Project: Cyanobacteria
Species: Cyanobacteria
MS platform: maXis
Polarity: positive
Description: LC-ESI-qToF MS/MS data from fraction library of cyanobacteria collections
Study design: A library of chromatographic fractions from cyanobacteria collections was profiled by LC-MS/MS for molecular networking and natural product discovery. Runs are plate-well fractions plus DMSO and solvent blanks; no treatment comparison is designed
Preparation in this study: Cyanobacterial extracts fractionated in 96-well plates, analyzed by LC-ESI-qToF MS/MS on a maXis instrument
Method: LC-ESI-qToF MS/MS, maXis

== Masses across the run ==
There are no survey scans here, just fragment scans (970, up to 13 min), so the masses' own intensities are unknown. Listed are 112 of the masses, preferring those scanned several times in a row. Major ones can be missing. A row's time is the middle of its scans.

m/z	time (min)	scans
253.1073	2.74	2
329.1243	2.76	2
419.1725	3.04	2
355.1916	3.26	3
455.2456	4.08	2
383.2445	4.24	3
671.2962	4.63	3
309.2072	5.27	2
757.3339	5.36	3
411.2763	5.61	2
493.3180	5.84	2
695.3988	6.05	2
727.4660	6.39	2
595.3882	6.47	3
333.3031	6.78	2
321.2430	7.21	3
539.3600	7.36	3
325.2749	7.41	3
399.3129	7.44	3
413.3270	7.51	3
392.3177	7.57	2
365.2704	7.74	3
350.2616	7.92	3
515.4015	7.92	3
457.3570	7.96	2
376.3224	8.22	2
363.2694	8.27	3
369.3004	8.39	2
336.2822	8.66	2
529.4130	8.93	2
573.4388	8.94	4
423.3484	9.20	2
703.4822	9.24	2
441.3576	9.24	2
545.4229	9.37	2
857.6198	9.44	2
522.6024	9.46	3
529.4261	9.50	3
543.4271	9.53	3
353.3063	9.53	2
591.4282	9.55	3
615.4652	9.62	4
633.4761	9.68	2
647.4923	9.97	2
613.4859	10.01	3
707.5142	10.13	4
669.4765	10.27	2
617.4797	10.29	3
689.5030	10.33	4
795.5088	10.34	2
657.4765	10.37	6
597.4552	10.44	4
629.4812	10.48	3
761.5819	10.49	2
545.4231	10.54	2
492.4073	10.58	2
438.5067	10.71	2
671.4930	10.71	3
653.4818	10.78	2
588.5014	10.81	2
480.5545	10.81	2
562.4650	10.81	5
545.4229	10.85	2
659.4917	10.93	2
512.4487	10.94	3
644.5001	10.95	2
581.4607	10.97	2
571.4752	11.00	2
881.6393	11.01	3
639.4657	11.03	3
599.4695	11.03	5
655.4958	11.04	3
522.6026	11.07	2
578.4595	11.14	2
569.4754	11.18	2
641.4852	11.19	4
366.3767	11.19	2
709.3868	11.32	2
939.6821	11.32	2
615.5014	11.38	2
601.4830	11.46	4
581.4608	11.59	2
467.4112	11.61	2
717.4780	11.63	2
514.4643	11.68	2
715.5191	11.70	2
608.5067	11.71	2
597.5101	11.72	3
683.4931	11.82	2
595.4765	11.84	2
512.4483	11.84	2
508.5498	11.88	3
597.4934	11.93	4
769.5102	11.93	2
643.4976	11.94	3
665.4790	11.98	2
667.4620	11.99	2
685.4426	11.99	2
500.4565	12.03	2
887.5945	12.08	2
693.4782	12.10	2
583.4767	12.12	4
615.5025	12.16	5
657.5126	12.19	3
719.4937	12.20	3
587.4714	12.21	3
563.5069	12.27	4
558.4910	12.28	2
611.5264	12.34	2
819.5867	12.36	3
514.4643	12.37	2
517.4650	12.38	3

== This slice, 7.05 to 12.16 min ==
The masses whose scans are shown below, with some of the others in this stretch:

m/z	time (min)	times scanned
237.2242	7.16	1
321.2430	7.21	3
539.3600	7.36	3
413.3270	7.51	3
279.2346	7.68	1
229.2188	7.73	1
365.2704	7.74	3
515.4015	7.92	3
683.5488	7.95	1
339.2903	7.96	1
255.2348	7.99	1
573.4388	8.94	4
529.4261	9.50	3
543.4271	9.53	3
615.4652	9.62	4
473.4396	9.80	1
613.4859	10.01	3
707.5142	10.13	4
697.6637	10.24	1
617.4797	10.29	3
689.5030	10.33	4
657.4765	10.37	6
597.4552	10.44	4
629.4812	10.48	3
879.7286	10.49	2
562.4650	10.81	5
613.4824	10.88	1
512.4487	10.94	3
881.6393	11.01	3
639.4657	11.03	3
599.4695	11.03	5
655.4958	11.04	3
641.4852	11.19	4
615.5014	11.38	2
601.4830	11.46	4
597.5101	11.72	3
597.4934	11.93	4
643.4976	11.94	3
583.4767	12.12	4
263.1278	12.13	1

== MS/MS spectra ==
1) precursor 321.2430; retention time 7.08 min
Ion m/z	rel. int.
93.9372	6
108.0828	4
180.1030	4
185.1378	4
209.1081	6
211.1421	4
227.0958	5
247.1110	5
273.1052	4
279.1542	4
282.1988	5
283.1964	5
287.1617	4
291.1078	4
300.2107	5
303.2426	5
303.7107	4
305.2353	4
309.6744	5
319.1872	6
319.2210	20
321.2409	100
Ion formula probably C20H33O3+. This scan alone may not settle the call.

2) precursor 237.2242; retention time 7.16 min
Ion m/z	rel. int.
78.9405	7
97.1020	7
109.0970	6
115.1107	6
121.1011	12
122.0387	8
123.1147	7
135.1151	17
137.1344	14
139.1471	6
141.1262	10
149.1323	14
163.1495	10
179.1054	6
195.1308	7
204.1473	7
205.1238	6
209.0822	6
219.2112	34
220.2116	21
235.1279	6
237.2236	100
Ion formula probably C16H29O+.

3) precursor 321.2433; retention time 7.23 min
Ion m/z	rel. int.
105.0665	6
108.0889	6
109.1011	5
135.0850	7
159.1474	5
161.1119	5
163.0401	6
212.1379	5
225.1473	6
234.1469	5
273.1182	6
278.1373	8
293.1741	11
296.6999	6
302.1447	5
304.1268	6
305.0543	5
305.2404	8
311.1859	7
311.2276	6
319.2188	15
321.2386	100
Ion formula probably C20H33O3+. This scan alone may not settle the call.

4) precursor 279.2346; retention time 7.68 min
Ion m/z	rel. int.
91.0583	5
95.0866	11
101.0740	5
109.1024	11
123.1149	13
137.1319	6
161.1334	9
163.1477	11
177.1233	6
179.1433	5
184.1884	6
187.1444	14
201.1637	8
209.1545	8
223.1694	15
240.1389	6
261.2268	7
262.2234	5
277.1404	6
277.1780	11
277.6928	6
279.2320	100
Ion formula probably C18H31O2+. This scan alone may not settle the call.

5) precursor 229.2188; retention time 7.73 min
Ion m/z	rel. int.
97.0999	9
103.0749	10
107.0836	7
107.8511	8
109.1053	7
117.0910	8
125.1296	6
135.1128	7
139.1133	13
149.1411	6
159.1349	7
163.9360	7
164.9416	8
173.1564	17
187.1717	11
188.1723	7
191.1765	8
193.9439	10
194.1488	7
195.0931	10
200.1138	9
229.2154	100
Ion formula probably C14H29O2+. This scan alone may not settle the call.

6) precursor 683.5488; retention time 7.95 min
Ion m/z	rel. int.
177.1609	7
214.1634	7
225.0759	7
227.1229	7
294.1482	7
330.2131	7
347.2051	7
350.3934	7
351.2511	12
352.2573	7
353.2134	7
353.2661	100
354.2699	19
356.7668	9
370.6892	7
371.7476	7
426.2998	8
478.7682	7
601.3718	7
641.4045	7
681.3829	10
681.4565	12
Ion formula probably C38H76NaO8+. This scan alone may not settle the call.
Peaks: m/z 227.1229 C10H20NaO4+

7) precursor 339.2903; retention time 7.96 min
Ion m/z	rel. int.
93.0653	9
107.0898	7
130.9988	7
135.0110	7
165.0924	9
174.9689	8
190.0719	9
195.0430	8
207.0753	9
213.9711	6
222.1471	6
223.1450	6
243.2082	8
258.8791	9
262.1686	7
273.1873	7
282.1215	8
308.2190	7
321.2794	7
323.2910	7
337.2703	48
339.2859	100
Ion formula probably C21H39O3+.

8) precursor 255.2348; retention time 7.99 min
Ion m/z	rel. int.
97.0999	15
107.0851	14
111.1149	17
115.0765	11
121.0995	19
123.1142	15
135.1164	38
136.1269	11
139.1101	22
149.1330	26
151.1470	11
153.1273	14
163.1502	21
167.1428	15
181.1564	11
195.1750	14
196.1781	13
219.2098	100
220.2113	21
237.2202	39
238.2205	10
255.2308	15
Ion formula probably C16H31O2+.
Peaks: m/z 97.0999 C7H13+; m/z 107.0851 C8H11+; m/z 111.1149 C8H15+; m/z 115.0765 C6H11O2+; m/z 121.0995 C9H13+; m/z 135.1164 C10H15+; m/z 139.1101 C9H15O+; m/z 151.1470 C11H19+; m/z 153.1273 C10H17O+; m/z 167.1428 C11H19O+ loss of C5H12O; m/z 195.1750 C13H23O+ loss of C3H8O; m/z 219.2098 C16H27+ loss of 2 H2O; m/z 237.2202 C16H29O+ loss of H2O; m/z 255.2308 C16H31O2+ (precursor)

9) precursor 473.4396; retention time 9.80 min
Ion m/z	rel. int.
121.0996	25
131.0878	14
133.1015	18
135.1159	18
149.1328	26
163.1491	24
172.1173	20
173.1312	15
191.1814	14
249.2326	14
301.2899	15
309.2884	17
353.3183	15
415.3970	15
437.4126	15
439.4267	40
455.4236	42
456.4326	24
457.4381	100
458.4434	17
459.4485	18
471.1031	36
Ion formula probably C32H57O2+.

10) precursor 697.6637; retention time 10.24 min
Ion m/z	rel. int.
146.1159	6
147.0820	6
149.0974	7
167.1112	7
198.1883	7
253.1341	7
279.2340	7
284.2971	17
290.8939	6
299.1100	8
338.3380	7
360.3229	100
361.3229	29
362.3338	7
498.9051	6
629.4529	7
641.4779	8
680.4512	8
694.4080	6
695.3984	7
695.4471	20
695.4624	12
The ion is C44H86N2NaO2+. This scan alone may not settle the call.
Peaks: m/z 146.1159 C7H16NO2+; m/z 147.0820 C10H11O+; m/z 149.0974 C10H13O+; m/z 279.2340 C18H31O2+; m/z 284.2971 C18H38NO+; m/z 338.3380 C22H44NO+

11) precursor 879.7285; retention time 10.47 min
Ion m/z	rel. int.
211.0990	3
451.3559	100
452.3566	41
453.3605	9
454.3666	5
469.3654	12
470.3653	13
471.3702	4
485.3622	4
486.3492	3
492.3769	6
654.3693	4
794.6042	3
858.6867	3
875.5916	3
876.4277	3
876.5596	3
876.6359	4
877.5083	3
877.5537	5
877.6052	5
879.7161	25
Ion formula probably C58H96NaO4+. This scan alone may not settle the call.

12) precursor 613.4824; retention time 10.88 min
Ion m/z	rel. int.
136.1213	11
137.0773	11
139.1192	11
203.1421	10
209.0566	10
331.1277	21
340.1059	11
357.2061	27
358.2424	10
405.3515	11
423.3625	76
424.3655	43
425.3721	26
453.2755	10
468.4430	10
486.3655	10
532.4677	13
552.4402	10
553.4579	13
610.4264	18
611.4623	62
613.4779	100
Ion formula probably C39H65O5+. This scan alone may not settle the call.

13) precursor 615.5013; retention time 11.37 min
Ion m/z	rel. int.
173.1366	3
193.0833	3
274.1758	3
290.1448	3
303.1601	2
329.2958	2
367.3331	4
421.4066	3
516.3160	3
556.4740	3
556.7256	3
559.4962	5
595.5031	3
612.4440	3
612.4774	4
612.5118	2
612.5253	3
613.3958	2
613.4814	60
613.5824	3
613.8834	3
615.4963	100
Ion formula probably C39H67O5+. This scan alone may not settle the call.

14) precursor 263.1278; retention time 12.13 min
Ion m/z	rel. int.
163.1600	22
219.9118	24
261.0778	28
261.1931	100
Ion formula probably C15H19O4+.

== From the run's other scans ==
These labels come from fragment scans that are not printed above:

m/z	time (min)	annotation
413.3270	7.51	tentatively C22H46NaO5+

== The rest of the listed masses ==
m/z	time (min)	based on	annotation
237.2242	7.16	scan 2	tentatively C16H29O+
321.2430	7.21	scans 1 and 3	tentatively C20H33O3+
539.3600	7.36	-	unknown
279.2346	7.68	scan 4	tentatively C18H31O2+
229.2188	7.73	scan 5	tentatively C14H29O2+
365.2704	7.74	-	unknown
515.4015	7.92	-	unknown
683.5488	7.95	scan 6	tentatively C38H76NaO8+
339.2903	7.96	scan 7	tentatively C21H39O3+
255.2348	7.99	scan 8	tentatively C16H31O2+
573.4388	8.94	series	likely an ethoxylated polymer, one of a series with steps of C2H4O
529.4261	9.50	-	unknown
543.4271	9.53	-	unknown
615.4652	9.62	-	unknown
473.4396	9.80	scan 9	tentatively C32H57O2+
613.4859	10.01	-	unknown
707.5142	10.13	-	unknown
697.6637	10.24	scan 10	probably C44H86N2NaO2+
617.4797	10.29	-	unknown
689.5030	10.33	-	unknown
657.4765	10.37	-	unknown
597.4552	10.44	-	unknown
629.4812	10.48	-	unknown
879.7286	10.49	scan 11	tentatively C58H96NaO4+
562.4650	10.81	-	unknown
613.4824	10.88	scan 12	tentatively C39H65O5+
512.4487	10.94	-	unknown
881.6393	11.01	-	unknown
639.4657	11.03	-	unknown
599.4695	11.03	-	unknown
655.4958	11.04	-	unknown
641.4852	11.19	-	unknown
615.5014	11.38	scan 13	tentatively C39H67O5+
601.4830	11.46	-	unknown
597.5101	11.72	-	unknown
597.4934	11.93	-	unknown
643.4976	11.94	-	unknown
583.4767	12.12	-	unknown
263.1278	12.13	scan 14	tentatively C15H19O4+